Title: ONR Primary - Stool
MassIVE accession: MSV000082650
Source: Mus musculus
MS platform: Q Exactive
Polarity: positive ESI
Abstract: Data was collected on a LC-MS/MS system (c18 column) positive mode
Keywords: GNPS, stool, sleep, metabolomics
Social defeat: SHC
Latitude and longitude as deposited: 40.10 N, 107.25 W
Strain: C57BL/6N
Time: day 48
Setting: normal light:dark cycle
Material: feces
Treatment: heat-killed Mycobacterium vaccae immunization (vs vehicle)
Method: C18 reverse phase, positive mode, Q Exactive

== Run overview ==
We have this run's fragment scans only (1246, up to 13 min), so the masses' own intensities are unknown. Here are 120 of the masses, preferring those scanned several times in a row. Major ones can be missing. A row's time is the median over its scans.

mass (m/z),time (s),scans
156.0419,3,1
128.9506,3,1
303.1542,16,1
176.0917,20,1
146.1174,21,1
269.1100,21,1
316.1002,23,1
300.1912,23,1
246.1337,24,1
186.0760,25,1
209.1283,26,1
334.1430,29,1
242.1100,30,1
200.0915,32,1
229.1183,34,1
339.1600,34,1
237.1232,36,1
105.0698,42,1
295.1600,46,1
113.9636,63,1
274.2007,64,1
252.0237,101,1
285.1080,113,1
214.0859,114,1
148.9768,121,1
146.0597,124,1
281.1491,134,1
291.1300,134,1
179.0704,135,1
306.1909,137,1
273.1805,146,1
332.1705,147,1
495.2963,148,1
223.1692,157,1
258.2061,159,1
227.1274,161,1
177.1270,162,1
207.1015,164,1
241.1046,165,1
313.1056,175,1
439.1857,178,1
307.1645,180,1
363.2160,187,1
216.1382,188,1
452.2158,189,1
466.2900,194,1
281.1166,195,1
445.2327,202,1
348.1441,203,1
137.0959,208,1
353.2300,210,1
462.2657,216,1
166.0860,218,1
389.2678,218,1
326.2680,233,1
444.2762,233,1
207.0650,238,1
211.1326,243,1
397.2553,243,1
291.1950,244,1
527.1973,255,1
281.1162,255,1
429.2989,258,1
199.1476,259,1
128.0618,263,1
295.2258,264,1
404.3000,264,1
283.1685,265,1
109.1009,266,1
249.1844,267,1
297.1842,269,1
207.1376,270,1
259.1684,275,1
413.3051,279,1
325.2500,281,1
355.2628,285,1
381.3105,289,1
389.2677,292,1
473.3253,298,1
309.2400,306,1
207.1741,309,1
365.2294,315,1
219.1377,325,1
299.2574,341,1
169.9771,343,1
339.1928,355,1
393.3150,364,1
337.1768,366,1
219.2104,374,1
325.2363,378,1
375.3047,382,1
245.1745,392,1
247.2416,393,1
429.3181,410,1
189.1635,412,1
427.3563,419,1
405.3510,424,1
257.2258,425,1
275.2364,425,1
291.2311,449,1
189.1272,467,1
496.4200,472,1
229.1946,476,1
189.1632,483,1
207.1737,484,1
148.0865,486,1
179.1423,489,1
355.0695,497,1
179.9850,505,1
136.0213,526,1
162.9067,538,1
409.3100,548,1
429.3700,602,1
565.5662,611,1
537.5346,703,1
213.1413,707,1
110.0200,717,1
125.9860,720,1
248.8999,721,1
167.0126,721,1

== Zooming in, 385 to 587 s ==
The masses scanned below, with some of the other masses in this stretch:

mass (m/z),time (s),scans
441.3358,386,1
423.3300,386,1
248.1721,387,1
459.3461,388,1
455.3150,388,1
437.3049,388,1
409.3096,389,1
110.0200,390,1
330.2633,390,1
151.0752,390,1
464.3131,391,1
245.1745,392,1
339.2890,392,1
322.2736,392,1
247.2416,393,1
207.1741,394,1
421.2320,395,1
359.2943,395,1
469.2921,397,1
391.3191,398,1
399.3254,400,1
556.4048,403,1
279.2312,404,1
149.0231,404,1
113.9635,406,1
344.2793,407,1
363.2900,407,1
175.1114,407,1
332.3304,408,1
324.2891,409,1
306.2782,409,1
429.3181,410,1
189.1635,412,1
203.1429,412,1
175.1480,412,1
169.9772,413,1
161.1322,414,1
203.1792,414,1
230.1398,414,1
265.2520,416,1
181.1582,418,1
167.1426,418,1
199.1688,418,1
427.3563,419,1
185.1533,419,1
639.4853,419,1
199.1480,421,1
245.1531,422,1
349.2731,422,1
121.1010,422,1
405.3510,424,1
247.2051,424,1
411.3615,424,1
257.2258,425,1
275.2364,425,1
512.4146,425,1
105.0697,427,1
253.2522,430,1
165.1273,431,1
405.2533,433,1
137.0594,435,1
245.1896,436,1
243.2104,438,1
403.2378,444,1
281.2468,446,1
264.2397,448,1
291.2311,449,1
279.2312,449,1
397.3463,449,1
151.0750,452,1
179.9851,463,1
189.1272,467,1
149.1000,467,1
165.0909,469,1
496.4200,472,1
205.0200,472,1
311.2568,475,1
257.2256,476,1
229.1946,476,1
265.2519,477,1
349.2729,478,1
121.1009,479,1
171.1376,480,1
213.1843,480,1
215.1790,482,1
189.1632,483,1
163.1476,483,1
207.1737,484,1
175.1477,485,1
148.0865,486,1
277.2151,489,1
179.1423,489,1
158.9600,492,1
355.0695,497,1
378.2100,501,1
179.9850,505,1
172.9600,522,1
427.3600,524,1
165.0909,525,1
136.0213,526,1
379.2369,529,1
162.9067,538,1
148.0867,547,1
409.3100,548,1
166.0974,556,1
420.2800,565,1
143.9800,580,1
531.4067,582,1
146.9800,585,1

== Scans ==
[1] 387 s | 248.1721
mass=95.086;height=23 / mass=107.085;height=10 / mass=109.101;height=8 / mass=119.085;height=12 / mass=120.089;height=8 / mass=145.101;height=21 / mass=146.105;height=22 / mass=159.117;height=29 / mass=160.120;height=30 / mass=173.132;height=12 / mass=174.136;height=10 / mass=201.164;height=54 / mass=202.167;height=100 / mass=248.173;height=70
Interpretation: Neutral losses: CH2O2 to 202.167. Small ions: 109.101 C8H13+, 107.085 C8H11+, 95.086 C7H11+.

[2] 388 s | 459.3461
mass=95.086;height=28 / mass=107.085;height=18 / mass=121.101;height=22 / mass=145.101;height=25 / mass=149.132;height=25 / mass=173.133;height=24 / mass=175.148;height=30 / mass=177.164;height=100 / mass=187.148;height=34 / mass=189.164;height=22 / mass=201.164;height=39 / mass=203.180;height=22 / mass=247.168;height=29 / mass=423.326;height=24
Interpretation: Likely formula C29H46O4 ([M+H]+, ion C29H47O4+). Likely class: Prenol lipids.
Peak assignments:
- 423.326 C29H43O2+ loss of 2 H2O
- 247.168 C16H23O2+
- 203.180 C15H23+
- 201.164 C15H21+
- 189.164 C14H21+
- 187.148 C14H19+
- 177.164 C13H21+
- 175.148 C13H19+
- 173.133 C13H17+
- 149.132 C11H17+
- 145.101 C11H13+
- 121.101 C9H13+
- 107.085 C8H11+
- 95.086 C7H11+

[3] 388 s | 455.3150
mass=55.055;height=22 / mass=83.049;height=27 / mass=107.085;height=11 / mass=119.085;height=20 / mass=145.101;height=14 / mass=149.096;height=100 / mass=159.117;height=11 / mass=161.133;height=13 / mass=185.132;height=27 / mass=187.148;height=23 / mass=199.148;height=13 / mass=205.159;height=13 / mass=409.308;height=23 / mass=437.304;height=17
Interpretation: Likely formula C29H42O4 ([M+H]+, ion C29H43O4+).
Peak assignments:
- 437.304 C29H41O3+ loss of H2O
- 409.308 C28H41O2+ loss of CH2O2
- 205.159 C14H21O+
- 199.148 C15H19+
- 187.148 C14H19+
- 185.132 C14H17+
- 161.133 C12H17+
- 159.117 C12H15+
- 149.096 C10H13O+
- 145.101 C11H13+
- 119.085 C9H11+
- 107.085 C8H11+
- 83.049 C5H7O+
- 55.055 C4H7+

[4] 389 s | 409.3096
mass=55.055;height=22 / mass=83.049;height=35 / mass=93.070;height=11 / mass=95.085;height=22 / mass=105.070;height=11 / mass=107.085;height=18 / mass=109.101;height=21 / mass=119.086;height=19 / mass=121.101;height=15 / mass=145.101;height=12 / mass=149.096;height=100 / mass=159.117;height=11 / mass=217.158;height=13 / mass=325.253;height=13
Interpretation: Ion formula probably C28H41O2+.
Peak assignments:
- 325.253 C23H33O+ loss of C5H8O
- 217.158 C15H21O+
- 159.117 C12H15+
- 149.096 C10H13O+
- 145.101 C11H13+
- 121.101 C9H13+
- 119.086 C9H11+
- 109.101 C8H13+
- 107.085 C8H11+
- 105.070 C8H9+
- 95.085 C7H11+
- 93.070 C7H9+
- 83.049 C5H7O+
- 55.055 C4H7+

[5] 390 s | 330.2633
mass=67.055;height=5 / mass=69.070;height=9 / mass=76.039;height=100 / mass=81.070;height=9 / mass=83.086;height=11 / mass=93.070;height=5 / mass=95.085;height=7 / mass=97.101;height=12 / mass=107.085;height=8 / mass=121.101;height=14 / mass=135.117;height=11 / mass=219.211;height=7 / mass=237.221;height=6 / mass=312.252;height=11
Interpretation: Level 2: 3-hydroxyhexadecanoyl glycine | C18H35NO4 | [M+H]+ | CCCCCCCCCCCCCC(O)CC(=O)NCC(=O)O Chain, branch and double-bond positions are not determined. (Organic acids and derivatives > Carboxylic acids and derivatives).
Peak assignments:
- 237.221 C16H29O+ loss of C2H7NO3
- 219.211 C16H27+
- 135.117 C10H15+
- 121.101 C9H13+
- 107.085 C8H11+
- 97.101 C7H13+
- 95.085 C7H11+
- 93.070 C7H9+
- 83.086 C6H11+
- 81.070 C6H9+
- 76.039 C2H6NO2+
- 69.070 C5H9+
- 67.055 C5H7+

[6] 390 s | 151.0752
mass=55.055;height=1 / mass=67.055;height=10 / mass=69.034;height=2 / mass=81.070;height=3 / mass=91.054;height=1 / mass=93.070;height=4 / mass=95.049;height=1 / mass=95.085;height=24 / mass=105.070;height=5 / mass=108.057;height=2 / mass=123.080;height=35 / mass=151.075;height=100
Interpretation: Level 3: related to the [M+H]+ ion of 4-Methylcatechol, Cc1ccc(O)c(O)c1, with +C2H2 (+26.0157 Da). Likely C9H10O2, observed as [M+H]+. Reads as C2H2 more (two carbons and a double bond). Treat the relationship as a lead only.
Peak assignments:
- 151.075 precursor
- 123.080 C8H11O+ loss of CO
- 105.070 C8H9+ loss of CH2O2
- 95.085 C7H11+ loss of C2O2
- 95.049 C6H7O+ loss of C3H4O
- 93.070 C7H9+ loss of C2H2O2
- 81.070 C6H9+ loss of C3H2O2
- 69.034 C4H5O+ loss of C5H6O
- 67.055 C5H7+ loss of C4H4O2
- 55.055 C4H7+ loss of C5H4O2

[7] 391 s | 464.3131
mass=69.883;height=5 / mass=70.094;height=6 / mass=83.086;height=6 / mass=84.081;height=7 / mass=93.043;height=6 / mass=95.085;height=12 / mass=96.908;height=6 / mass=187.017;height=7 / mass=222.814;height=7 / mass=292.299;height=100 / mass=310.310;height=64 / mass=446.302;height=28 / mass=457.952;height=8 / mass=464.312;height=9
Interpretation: [M+H]+ of LPE O-18:2, C23H46NO6P.
Peak assignments:
- 464.312 precursor
- 446.302 C23H45NO5P+ loss of H2O
- 310.310 C20H40NO+
- 292.299 C20H38N+
- 95.085 C7H11+
- 84.081 C5H10N+
- 83.086 C6H11+

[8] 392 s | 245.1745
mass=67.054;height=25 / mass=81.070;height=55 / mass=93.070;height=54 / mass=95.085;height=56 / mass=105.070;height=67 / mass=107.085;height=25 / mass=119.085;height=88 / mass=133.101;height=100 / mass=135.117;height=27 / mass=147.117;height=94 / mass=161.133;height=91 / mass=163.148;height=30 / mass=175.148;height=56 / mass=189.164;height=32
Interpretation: Likely formula C13H24O4 ([M+H]+, ion C13H25O4+).
Peak assignments:
- 163.148 C12H19+
- 161.133 C12H17+
- 147.117 C11H15+
- 135.117 C10H15+
- 133.101 C10H13+
- 119.085 C9H11+
- 107.085 C8H11+
- 105.070 C8H9+
- 95.085 C7H11+
- 93.070 C7H9+
- 81.070 C6H9+
- 67.054 C5H7+

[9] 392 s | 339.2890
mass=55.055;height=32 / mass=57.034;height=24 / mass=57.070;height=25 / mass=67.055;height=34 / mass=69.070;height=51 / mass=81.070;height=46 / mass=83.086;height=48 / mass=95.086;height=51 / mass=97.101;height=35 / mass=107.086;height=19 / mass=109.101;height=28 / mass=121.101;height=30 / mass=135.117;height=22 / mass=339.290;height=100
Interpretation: Likely formula C21H40O4 ([M+H-H2O]+, ion C21H39O3+). Likely class: Glycerolipids.
Peak assignments:
- 339.290 precursor
- 135.117 C10H15+
- 121.101 C9H13+
- 109.101 C8H13+
- 107.086 C8H11+
- 97.101 C7H13+
- 95.086 C7H11+
- 83.086 C6H11+
- 81.070 C6H9+
- 69.070 C5H9+
- 67.055 C5H7+
- 57.070 C4H9+
- 57.034 C3H5O+
- 55.055 C4H7+

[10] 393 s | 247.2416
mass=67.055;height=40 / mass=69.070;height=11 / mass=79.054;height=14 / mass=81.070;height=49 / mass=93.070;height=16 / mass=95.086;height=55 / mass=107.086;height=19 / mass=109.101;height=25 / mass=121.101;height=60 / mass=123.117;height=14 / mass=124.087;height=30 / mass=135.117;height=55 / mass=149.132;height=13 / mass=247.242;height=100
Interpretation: The ion is C18H31+.
Peak assignments:
- 247.242 precursor
- 149.132 C11H17+ loss of C7H14
- 135.117 C10H15+
- 123.117 C9H15+
- 121.101 C9H13+
- 109.101 C8H13+
- 107.086 C8H11+
- 95.086 C7H11+
- 93.070 C7H9+
- 81.070 C6H9+
- 79.054 C6H7+
- 69.070 C5H9+
- 67.055 C5H7+

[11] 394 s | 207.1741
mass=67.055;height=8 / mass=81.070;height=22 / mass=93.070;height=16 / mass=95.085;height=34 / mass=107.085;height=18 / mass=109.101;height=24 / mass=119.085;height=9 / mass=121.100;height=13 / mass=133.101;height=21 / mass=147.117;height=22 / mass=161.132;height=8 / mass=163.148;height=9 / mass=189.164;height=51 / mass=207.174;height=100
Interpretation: The ion is C14H23O+.
Peak assignments:
- 207.174 precursor
- 189.164 C14H21+ loss of H2O
- 163.148 C12H19+ loss of C2H4O
- 161.132 C12H17+ loss of C2H6O
- 147.117 C11H15+ loss of C3H8O
- 133.101 C10H13+ loss of C4H10O
- 121.100 C9H13+ loss of C5H10O
- 119.085 C9H11+ loss of C5H12O
- 109.101 C8H13+ loss of C6H10O
- 107.085 C8H11+
- 95.085 C7H11+
- 93.070 C7H9+
- 81.070 C6H9+
- 67.055 C5H7+

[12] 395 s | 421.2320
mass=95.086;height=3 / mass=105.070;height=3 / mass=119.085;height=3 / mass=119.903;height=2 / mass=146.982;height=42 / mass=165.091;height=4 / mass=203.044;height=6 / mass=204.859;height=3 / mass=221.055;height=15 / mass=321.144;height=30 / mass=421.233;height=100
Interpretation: Likely formula C18H39O7P ([M+Na]+, ion C18H39NaO7P+). Likely class: Organic phosphoric acids and derivatives.
Peak assignments:
- 421.233 precursor
- 321.144 C12H27NaO6P+
- 221.055 C6H15NaO5P+
- 203.044 C6H13NaO4P+
- 165.091 C10H13O2+
- 146.982 C2H5NaO4P+
- 119.085 C9H11+
- 105.070 C8H9+
- 95.086 C7H11+
Structure candidates for C18H39O7P [M+Na]+, most likely first:
- Tri(butoxyethyl)phosphate, CCCCOCCOP(=O)(OCCOCCCC)OCCOCCCC, p=0.17
- other, p=0.83

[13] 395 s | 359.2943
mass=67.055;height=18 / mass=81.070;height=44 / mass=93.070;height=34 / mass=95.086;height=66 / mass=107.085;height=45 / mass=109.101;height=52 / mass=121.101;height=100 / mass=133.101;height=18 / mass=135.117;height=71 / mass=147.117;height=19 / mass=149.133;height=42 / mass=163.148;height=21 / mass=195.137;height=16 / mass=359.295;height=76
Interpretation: [M+H-H2O]+ of Lithocholic acid (C24H40O3); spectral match. CC(CCC(=O)O)C1CCC2C3CCC4CC(O)CCC4(C)C3CCC12C. (Lipids and lipid-like molecules / Steroids and steroid derivatives).
Peak assignments:
- 359.295 precursor
- 195.137 C12H19O2+
- 163.148 C12H19+
- 149.133 C11H17+
- 147.117 C11H15+
- 135.117 C10H15+
- 133.101 C10H13+
- 121.101 C9H13+
- 109.101 C8H13+
- 107.085 C8H11+
- 95.086 C7H11+
- 93.070 C7H9+
- 81.070 C6H9+
- 67.055 C5H7+

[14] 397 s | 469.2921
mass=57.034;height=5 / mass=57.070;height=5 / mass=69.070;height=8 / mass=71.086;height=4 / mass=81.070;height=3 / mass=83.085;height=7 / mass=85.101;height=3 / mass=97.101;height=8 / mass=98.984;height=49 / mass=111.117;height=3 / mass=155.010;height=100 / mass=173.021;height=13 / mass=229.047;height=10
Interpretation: [M+H]+ of LPG O-16:1, C22H45O8P.
Peak assignments:
- 229.047 C6H14O7P+
- 173.021 C3H10O6P+
- 155.010 C3H8O5P+
- 98.984 H4O4P+
- 97.101 C7H13+
- 83.085 C6H11+
- 71.086 C5H11+
- 69.070 C5H9+
- 57.070 C4H9+
- 57.034 C3H5O+

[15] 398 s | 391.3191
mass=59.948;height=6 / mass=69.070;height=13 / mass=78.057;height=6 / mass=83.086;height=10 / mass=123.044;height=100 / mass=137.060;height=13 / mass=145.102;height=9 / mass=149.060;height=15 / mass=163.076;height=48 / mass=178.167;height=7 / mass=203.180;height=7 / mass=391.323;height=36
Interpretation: The ion is C25H43O3+. Likely class: Fatty Acyls.
Peak assignments:
- 391.323 precursor
- 163.076 C10H11O2+
- 149.060 C9H9O2+
- 145.102 C11H13+
- 137.060 C8H9O2+
- 123.044 C7H7O2+
- 83.086 C6H11+
- 69.070 C5H9+
Structure candidates for C25H42O3 [M+H]+, most likely first:
- 1-(3,5-dihydroxyphenyl)nonadecan-2-one, CCCCCCCCCCCCCCCCCC(=O)Cc1cc(O)cc(O)c1, p=0.10
- OCCCCCCCCCCC=CCCCCCCCc1cc(O)cc(O)c1 (in silico), p=0.03
- other, p=0.87

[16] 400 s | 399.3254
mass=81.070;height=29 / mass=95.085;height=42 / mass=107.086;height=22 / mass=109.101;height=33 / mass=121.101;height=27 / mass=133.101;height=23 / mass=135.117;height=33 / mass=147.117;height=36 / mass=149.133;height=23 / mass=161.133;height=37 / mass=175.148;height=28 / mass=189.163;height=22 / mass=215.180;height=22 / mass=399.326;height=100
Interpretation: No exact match. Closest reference: ChenoDeoxyCholic acid, CC(CCC(=O)O)C1CCC2C3C(O)CC4CC(O)CCC4(C)C3CCC12C ([M+H-2H2O]+ 357.2788), shifted by +42.0470 (+C3H6). That gives C27H43O2+. Treat the relationship as a lead only.
Peak assignments:
- 399.326 precursor
- 215.180 C16H23+
- 189.163 C14H21+
- 175.148 C13H19+
- 161.133 C12H17+
- 149.133 C11H17+
- 147.117 C11H15+
- 135.117 C10H15+
- 133.101 C10H13+
- 121.101 C9H13+
- 109.101 C8H13+
- 107.086 C8H11+
- 95.085 C7H11+
- 81.070 C6H9+

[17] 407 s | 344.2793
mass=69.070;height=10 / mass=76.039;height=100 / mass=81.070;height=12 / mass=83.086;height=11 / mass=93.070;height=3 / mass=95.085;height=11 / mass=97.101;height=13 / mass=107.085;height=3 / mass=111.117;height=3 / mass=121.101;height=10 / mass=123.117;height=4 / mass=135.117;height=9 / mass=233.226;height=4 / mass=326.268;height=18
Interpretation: The ion is C19H38NO4+. Likely class: Carboxylic acids and derivatives.
Peak assignments:
- 326.268 C19H36NO3+ loss of H2O
- 135.117 C10H15+
- 121.101 C9H13+
- 97.101 C7H13+
- 95.085 C7H11+
- 83.086 C6H11+
- 81.070 C6H9+
- 76.039 C2H6NO2+
- 69.070 C5H9+

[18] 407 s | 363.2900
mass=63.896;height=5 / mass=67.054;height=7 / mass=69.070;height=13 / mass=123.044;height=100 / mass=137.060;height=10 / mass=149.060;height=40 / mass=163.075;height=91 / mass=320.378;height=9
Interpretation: The ion is C23H39O3+.
Peak assignments:
- 163.075 C10H11O2+
- 149.060 C9H9O2+
- 137.060 C8H9O2+
- 123.044 C7H7O2+
- 69.070 C5H9+
- 67.054 C5H7+

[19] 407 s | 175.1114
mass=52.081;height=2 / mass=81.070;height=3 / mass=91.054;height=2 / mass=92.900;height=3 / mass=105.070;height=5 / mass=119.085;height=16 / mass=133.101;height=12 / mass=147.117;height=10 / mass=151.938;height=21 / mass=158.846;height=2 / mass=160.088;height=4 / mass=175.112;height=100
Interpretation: The ion is C12H15O+.
Peak assignments:
- 175.112 precursor
- 160.088 C11H12O+•
- 147.117 C11H15+ loss of CO
- 133.101 C10H13+ loss of C2H2O
- 119.085 C9H11+ loss of C3H4O
- 105.070 C8H9+ loss of C4H6O
- 91.054 C7H7+ loss of C5H8O
- 81.070 C6H9+ loss of C6H6O

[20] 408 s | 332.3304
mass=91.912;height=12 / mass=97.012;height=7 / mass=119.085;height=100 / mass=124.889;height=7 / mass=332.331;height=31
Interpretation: The ion is C23H42N+.
Peak assignments:
- 332.331 precursor
- 119.085 C9H11+

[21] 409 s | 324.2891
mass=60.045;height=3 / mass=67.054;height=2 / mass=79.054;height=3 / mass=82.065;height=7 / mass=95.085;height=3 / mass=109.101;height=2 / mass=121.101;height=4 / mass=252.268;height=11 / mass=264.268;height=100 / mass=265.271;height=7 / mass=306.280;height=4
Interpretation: Lipid Cer 18:1;O2/2:0 (C20H39NO3, [M+H-H2O]+), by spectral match. (ceramide).
Peak assignments:
- 306.280 C20H36NO+ loss of H2O
- 264.268 C18H34N+ loss of C2H4O2
- 252.268 C17H34N+ loss of C3H4O2
- 121.101 C9H13+
- 109.101 C8H13+
- 95.085 C7H11+
- 79.054 C6H7+
- 67.054 C5H7+
- 60.045 C2H6NO+

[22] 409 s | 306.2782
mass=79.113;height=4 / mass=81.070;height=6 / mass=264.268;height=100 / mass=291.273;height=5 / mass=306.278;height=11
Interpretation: Appears at about the same time as scan 21, and the two masses fit one molecule, C20H39NO3, as [M+H-H2O]+ there and [M+H-2H2O]+ here. The ion is then C20H36NO+.
Peak assignments:
- 306.278 precursor
- 264.268 C18H34N+ loss of C2H2O
- 81.070 C6H9+

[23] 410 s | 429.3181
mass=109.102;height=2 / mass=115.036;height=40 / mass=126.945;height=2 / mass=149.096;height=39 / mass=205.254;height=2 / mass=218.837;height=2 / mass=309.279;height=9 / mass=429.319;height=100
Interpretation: Likely formula C22H46O6 ([M+Na]+, ion C22H46NaO6+).
Peak assignments:
- 429.319 precursor
- 309.279 C20H37O2+
- 149.096 C10H13O+
- 115.036 C3H8NaO3+
- 109.102 C8H13+

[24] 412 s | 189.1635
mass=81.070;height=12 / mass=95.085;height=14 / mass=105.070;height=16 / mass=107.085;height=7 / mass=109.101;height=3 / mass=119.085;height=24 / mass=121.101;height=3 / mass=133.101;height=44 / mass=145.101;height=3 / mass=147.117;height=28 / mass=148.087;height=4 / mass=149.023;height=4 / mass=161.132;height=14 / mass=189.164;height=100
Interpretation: The ion is C14H21+.
Peak assignments:
- 189.164 precursor
- 161.132 C12H17+ loss of C2H4
- 147.117 C11H15+ loss of C3H6
- 145.101 C11H13+ loss of C3H8
- 133.101 C10H13+ loss of C4H8
- 121.101 C9H13+ loss of C5H8
- 119.085 C9H11+ loss of C5H10
- 109.101 C8H13+ loss of C6H8
- 107.085 C8H11+ loss of C6H10
- 105.070 C8H9+ loss of C6H12
- 95.085 C7H11+ loss of C7H10
- 81.070 C6H9+

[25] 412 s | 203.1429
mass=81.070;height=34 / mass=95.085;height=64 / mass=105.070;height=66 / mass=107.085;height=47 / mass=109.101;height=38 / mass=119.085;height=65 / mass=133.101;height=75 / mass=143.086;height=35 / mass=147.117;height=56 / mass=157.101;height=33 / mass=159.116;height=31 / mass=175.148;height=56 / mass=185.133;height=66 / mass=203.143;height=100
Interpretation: The ion is C14H19O+.
Peak assignments:
- 203.143 precursor
- 185.133 C14H17+ loss of H2O
- 175.148 C13H19+ loss of CO
- 159.116 C12H15+ loss of C2H4O
- 157.101 C12H13+ loss of C2H6O
- 147.117 C11H15+ loss of C3H4O
- 143.086 C11H11+ loss of C3H8O
- 133.101 C10H13+ loss of C4H6O
- 119.085 C9H11+ loss of C5H8O
- 109.101 C8H13+ loss of C6H6O
- 107.085 C8H11+ loss of C6H8O
- 105.070 C8H9+ loss of C6H10O
- 95.085 C7H11+
- 81.070 C6H9+

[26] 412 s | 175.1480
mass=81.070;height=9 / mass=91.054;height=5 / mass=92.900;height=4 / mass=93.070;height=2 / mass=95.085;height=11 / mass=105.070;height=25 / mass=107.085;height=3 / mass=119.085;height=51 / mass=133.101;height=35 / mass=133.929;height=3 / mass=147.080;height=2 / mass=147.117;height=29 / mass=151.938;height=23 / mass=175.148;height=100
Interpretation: The ion is C13H19+.
Peak assignments:
- 175.148 precursor
- 147.117 C11H15+ loss of C2H4
- 133.101 C10H13+ loss of C3H6
- 119.085 C9H11+ loss of C4H8
- 107.085 C8H11+ loss of C5H8
- 105.070 C8H9+ loss of C5H10
- 95.085 C7H11+ loss of C6H8
- 93.070 C7H9+ loss of C6H10
- 91.054 C7H7+ loss of C6H12
- 81.070 C6H9+ loss of C7H10

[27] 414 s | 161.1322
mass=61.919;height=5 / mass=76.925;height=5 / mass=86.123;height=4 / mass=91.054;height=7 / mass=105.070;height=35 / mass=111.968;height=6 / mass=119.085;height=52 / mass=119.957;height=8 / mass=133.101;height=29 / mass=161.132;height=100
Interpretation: The ion is C12H17+.
Peak assignments:
- 161.132 precursor
- 133.101 C10H13+ loss of C2H4
- 119.085 C9H11+ loss of C3H6
- 105.070 C8H9+ loss of C4H8
- 91.054 C7H7+ loss of C5H10
Structure candidates for C12H18O [M+H-H2O]+, most likely first:
- CC1(C)C2CC=C(C3(O)CC3)C1C2, p=0.13
- 2-ethenyl-6-ethylidenebicyclo[2.2.2]octan-2-ol, C=CC1(O)CC2CCC1C(=CC)C2, p=0.08
- other, p=0.79

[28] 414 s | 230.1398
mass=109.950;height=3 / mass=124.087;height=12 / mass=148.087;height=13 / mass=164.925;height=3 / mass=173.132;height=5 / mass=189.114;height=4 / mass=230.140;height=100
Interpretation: The ion is C12H16N5+.
Peak assignments:
- 230.140 precursor
- 189.114 C10H13N4+ loss of C2H3N
- 148.087 C8H10N3+ loss of C4H6N2
- 124.087 C6H10N3+

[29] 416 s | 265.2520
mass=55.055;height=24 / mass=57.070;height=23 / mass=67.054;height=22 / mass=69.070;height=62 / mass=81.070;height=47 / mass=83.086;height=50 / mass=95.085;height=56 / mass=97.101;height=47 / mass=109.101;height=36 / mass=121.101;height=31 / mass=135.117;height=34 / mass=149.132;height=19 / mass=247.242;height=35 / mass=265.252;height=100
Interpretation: Lipid FA 18:1 (C18H34O2, [M+H-H2O]+), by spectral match. Compound class: fatty acid.
Peak assignments:
- 265.252 precursor
- 247.242 C18H31+ loss of H2O
- 149.132 C11H17+
- 135.117 C10H15+
- 121.101 C9H13+
- 109.101 C8H13+
- 97.101 C7H13+
- 95.085 C7H11+
- 83.086 C6H11+
- 81.070 C6H9+
- 69.070 C5H9+
- 67.054 C5H7+
- 57.070 C4H9+
- 55.055 C4H7+

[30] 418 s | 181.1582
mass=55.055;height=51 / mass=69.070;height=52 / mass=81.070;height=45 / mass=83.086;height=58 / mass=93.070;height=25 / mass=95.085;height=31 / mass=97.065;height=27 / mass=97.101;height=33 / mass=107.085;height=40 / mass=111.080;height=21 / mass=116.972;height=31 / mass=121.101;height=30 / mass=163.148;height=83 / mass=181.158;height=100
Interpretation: The ion is C12H21O+.
Peak assignments:
- 181.158 precursor
- 163.148 C12H19+ loss of H2O
- 121.101 C9H13+ loss of C3H8O
- 111.080 C7H11O+ loss of C5H10
- 107.085 C8H11+ loss of C4H10O
- 97.101 C7H13+ loss of C5H8O
- 97.065 C6H9O+ loss of C6H12
- 95.085 C7H11+ loss of C5H10O
- 93.070 C7H9+ loss of C5H12O
- 83.086 C6H11+ loss of C6H10O
- 81.070 C6H9+
- 69.070 C5H9+
- 55.055 C4H7+

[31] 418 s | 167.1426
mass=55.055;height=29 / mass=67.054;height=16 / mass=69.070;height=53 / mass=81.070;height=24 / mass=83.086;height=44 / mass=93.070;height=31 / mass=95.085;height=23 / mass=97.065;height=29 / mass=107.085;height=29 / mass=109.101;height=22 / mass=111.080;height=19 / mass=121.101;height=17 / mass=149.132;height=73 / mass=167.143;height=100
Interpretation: Level 3: related to the [M+H-2H2O]+ ion of 12-Hydroxy lauric acid, O=C(O)CCCCCCCCCCCO, with -CH2 (-14.0157 Da). Ion formula C11H19O+.
Peak assignments:
- 167.143 precursor
- 149.132 C11H17+ loss of H2O
- 121.101 C9H13+ loss of C2H6O
- 111.080 C7H11O+ loss of C4H8
- 109.101 C8H13+ loss of C3H6O
- 107.085 C8H11+ loss of C3H8O
- 97.065 C6H9O+ loss of C5H10
- 95.085 C7H11+ loss of C4H8O
- 93.070 C7H9+ loss of C4H10O
- 83.086 C6H11+ loss of C5H8O
- 81.070 C6H9+ loss of C5H10O
- 69.070 C5H9+ loss of C6H10O
- 67.054 C5H7+
- 55.055 C4H7+

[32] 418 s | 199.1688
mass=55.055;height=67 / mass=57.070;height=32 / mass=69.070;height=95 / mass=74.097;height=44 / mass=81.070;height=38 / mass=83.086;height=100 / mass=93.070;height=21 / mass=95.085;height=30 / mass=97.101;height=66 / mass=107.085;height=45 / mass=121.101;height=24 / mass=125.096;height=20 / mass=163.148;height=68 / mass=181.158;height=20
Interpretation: The ion is C12H23O2+.
Peak assignments:
- 181.158 C12H21O+ loss of H2O
- 163.148 C12H19+ loss of 2 H2O
- 125.096 C8H13O+ loss of C4H10O
- 121.101 C9H13+
- 107.085 C8H11+
- 97.101 C7H13+
- 95.085 C7H11+
- 93.070 C7H9+
- 83.086 C6H11+
- 81.070 C6H9+
- 69.070 C5H9+
- 57.070 C4H9+
- 55.055 C4H7+

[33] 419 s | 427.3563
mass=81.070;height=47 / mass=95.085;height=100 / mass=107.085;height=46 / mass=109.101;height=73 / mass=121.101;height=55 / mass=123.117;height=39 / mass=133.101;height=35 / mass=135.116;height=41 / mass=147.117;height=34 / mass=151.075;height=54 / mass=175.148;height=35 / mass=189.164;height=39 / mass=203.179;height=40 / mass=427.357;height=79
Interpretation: Level 3: related to the [M+H-H2O]+ ion of 24(S)-hydroxycholesterol, CC(C)C(O)CCC(C)C1CCC2C3CC=C4CC(O)CCC4(C)C3CCC12C, with +C2H2O (+42.0106 Da). Ion formula C29H47O2+. The formula is firmer than the structure.
Peak assignments:
- 427.357 precursor
- 203.179 C15H23+
- 189.164 C14H21+
- 175.148 C13H19+
- 147.117 C11H15+
- 135.116 C10H15+
- 133.101 C10H13+
- 123.117 C9H15+
- 121.101 C9H13+
- 109.101 C8H13+
- 107.085 C8H11+
- 95.085 C7H11+
- 81.070 C6H9+

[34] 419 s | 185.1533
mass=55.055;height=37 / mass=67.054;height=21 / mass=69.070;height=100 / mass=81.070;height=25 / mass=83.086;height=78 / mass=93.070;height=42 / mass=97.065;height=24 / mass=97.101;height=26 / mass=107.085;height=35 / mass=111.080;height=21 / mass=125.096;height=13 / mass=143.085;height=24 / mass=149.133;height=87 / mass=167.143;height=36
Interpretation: Likely delta-Undecalactone, CCCCCCC1CCCC(=O)O1 or a close isomer (C11H20O2, [M+H]+).
Peak assignments:
- 167.143 C11H19O+ loss of H2O
- 149.133 C11H17+ loss of 2 H2O
- 125.096 C8H13O+ loss of C3H8O
- 111.080 C7H11O+ loss of C4H10O
- 107.085 C8H11+
- 97.101 C7H13+ loss of C4H8O2
- 97.065 C6H9O+ loss of C5H12O
- 93.070 C7H9+
- 83.086 C6H11+
- 81.070 C6H9+
- 69.070 C5H9+
- 67.054 C5H7+
- 55.055 C4H7+
Structure candidates, most likely first:
- delta-Undecalactone, CCCCCCC1CCCC(=O)O1 as [M+H]+, p=0.31
- 11-hydroxyundecanoic acid, O=C(O)CCCCCCCCCCO as [M+H-H2O]+, p=0.06
- CCCCCCC1(C)CCC(=O)O1 as [M+H]+, p=0.04
- other, p=0.59

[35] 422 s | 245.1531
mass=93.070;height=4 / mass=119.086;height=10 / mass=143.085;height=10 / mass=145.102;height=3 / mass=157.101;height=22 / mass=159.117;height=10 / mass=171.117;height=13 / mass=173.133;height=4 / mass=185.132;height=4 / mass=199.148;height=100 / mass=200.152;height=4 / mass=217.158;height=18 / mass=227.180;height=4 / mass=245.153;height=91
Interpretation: The ion is C16H21O2+.
Peak assignments:
- 245.153 precursor
- 217.158 C15H21O+ loss of CO
- 199.148 C15H19+ loss of CH2O2
- 171.117 C13H15+ loss of C3H6O2
- 159.117 C12H15+ loss of C4H6O2
- 157.101 C12H13+ loss of C4H8O2
- 143.085 C11H11+
- 119.086 C9H11+
- 93.070 C7H9+

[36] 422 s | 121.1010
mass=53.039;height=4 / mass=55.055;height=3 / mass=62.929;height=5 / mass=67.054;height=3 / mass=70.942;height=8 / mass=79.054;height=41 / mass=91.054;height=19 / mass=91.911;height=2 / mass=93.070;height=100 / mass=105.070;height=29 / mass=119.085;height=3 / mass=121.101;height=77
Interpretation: The ion is C9H13+.
Peak assignments:
- 121.101 precursor
- 105.070 C8H9+ loss of CH4
- 93.070 C7H9+ loss of C2H4
- 91.054 C7H7+ loss of C2H6
- 79.054 C6H7+ loss of C3H6

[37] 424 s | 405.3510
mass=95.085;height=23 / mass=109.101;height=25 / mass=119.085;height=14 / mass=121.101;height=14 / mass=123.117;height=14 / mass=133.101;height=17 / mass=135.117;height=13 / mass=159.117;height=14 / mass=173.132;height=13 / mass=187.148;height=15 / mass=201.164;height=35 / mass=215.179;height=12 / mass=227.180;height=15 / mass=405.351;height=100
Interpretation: The ion is C30H45+.
Peak assignments:
- 405.351 precursor
- 227.180 C17H23+
- 215.179 C16H23+
- 201.164 C15H21+
- 187.148 C14H19+
- 173.132 C13H17+
- 159.117 C12H15+
- 135.117 C10H15+
- 133.101 C10H13+
- 123.117 C9H15+
- 121.101 C9H13+
- 119.085 C9H11+
- 109.101 C8H13+
- 95.085 C7H11+

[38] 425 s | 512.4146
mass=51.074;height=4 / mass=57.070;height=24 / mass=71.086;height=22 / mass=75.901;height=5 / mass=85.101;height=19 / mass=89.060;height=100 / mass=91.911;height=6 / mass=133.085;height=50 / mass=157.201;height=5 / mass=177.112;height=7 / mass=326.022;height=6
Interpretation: Tentatively Dodecylheptaglycol, CCCCCCCCCCCCOCCOCCOCCOCCOCCOCCOCCO or a related isomer (C26H54O8, [M+NH4]+). Likely class: Organooxygen compounds.
Peak assignments:
- 177.112 C8H17O4+
- 133.085 C6H13O3+
- 89.060 C4H9O2+
- 85.101 C6H13+
- 71.086 C5H11+
- 57.070 C4H9+

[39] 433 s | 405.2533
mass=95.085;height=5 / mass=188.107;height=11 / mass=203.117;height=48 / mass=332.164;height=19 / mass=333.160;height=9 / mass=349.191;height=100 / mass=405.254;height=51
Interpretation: Likely formula C26H32N2O2 ([M+H]+, ion C26H33N2O2+).
Peak assignments:
- 405.254 precursor
- 349.191 C22H25N2O2+ loss of C4H8
- 333.160 C21H21N2O2+ loss of C5H12
- 332.164 C22H22NO2+ loss of C4H11N
- 203.117 C12H15N2O+
- 188.107 C12H14NO+
- 95.085 C7H11+

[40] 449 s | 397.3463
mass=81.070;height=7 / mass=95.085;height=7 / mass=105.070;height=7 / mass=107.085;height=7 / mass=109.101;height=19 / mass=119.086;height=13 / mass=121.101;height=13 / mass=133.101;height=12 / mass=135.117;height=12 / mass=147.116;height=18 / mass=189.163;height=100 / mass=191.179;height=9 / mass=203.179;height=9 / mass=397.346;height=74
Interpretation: The ion is C28H45O+.
Peak assignments:
- 397.346 precursor
- 203.179 C15H23+
- 191.179 C14H23+
- 189.163 C14H21+
- 147.116 C11H15+
- 135.117 C10H15+
- 133.101 C10H13+
- 121.101 C9H13+
- 119.086 C9H11+
- 109.101 C8H13+
- 107.085 C8H11+
- 105.070 C8H9+
- 95.085 C7H11+
- 81.070 C6H9+

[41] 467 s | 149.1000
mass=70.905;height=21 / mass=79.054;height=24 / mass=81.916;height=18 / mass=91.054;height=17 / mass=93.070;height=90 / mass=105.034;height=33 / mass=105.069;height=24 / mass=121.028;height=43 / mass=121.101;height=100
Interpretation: No annotation.

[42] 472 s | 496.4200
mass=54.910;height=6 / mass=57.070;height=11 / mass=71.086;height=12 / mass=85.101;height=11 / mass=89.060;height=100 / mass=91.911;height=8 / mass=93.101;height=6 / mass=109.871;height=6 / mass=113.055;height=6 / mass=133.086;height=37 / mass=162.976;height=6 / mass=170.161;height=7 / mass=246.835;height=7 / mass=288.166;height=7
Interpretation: The ion is C26H58NO7+. This ion alone may not settle the call.
Peak assignments:
- 85.101 C6H13+
- 71.086 C5H11+
- 57.070 C4H9+

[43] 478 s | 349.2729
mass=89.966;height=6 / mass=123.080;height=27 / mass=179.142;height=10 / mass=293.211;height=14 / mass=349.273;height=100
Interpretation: The ion is C22H37O3+.
Peak assignments:
- 349.273 precursor
- 293.211 C18H29O3+ loss of C4H8
- 179.142 C12H19O+
- 123.080 C8H11O+
Structure candidates for C22H36O3 [M+H]+, most likely first:
- CCCC=Cc1oc(CCCCCCCCCCC(=O)O)c(C)c1C, p=0.13
- other, p=0.87

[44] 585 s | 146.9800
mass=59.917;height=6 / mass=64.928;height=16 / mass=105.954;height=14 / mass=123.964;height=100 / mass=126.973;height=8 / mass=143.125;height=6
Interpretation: Reads as magnesium adduct ion (MgC2H4N2O2Cl+).

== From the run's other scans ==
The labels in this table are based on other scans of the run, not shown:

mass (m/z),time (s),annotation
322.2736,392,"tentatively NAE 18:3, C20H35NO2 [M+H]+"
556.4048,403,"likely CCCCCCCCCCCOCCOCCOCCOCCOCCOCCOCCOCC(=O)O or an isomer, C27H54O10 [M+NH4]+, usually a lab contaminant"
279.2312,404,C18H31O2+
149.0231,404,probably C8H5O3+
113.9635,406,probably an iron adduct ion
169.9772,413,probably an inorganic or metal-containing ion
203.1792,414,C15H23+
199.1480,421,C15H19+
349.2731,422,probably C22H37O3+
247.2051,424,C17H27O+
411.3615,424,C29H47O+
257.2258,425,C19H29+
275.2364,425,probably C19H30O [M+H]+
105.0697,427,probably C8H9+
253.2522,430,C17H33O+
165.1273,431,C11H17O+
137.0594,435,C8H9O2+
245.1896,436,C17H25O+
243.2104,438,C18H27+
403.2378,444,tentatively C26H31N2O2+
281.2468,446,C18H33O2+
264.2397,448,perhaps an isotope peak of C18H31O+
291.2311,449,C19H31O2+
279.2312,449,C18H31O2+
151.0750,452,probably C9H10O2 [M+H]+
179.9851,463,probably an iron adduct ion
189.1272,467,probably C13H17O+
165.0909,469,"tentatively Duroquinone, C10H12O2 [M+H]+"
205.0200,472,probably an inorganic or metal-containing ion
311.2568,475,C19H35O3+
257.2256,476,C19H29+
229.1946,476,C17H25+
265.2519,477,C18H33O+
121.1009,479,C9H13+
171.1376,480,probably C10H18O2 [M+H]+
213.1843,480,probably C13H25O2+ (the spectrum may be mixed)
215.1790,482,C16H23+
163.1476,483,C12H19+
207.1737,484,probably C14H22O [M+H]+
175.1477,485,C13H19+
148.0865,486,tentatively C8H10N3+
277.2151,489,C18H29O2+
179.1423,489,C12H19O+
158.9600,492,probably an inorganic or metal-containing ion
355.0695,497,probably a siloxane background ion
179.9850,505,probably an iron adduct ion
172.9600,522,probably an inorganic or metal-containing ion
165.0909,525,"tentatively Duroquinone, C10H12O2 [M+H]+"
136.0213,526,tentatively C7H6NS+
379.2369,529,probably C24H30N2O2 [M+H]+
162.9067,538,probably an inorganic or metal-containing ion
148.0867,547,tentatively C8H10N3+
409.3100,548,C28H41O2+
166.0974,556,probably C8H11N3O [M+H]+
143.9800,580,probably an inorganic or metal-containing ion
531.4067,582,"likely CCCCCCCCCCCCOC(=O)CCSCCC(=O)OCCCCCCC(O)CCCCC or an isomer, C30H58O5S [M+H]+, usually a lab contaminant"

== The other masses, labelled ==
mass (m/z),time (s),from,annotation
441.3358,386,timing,probably [M+H-H2O]+ of the molecule that gives 459.3461 (C29H46O4)
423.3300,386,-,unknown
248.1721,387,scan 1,unknown
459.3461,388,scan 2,probably C29H46O4 [M+H]+
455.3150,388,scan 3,probably C29H42O4 [M+H]+
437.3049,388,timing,probably [M+H-H2O]+ of the molecule that gives 455.3150 (C29H42O4)
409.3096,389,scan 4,tentatively C28H41O2+
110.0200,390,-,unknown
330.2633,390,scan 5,"putatively 3-hydroxyhexadecanoyl glycine or an isomer, C18H35NO4 [M+H]+"
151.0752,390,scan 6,probably C9H10O2 [M+H]+
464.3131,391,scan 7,"LPE O-18:2, C23H46NO6P [M+H]+"
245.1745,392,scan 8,probably C13H24O4 [M+H]+
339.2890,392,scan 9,probably C21H40O4 [M+H-H2O]+
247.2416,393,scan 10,C18H31+
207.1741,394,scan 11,C14H23O+
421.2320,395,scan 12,probably C18H39O7P [M+Na]+
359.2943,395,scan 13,"putatively Lithocholic acid, C24H40O3 [M+H-H2O]+"
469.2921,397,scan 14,"LPG O-16:1, C22H45O8P [M+H]+"
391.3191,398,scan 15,C25H43O3+
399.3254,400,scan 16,C27H43O2+
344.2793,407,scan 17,C19H38NO4+
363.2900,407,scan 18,C23H39O3+
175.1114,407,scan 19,C12H15O+
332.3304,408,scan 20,C23H42N+
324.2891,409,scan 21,"putatively Cer 18:1;O2/2:0, C20H39NO3 [M+H-H2O]+"
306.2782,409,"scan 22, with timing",probably [M+H-2H2O]+ of the molecule that gives 324.2891 (putatively Cer 18:1;O2/2:0)
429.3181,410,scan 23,probably C22H46O6 [M+Na]+
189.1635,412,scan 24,C14H21+
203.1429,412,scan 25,C14H19O+
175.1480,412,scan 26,C13H19+
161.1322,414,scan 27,C12H17+
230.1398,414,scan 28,C12H16N5+
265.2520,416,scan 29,"putatively FA 18:1, C18H34O2 [M+H-H2O]+"
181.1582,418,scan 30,C12H21O+
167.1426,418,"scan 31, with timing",probably [M+H-H2O]+ of the molecule that gives 185.1533 (likely delta-Undecalactone or an isomer)
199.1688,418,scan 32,C12H23O2+
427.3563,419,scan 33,C29H47O2+
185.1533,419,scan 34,"likely delta-Undecalactone or an isomer, C11H20O2 [M+H]+"
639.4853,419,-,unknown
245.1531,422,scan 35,C16H21O2+
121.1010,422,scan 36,C9H13+
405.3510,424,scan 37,C30H45+
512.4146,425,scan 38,"tentatively Dodecylheptaglycol or an isomer, C26H54O8 [M+NH4]+, usually a lab contaminant"
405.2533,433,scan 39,probably C26H32N2O2 [M+H]+
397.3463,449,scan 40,C28H45O+
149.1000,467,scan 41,unknown
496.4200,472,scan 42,probably C26H58NO7+
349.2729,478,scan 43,C22H37O3+
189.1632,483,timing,probably [M+H-H2O]+ of the molecule that gives 207.1737 (C14H22O)
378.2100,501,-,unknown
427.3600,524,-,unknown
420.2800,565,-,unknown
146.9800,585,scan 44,probably a magnesium adduct ion

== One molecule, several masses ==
- At 388 s, 2 masses probably come from one molecule, C29H46O4: 459.3461 [M+H]+ and 441.3358 [M+H-H2O]+.
- At 388 s, 2 masses probably come from one molecule, C29H42O4: 455.3150 [M+H]+ and 437.3049 [M+H-H2O]+.
- At 409 s, 2 masses probably come from one molecule, putatively Cer 18:1;O2/2:0 (C20H39NO3): 324.2891 [M+H-H2O]+ and 306.2782 [M+H-2H2O]+.
- At 419 s, 2 masses probably come from one molecule, likely delta-Undecalactone or an isomer (C11H20O2): 185.1533 [M+H]+ and 167.1426 [M+H-H2O]+.
- At 484 s, 2 masses probably come from one molecule, C14H22O: 207.1737 [M+H]+ and 189.1632 [M+H-H2O]+.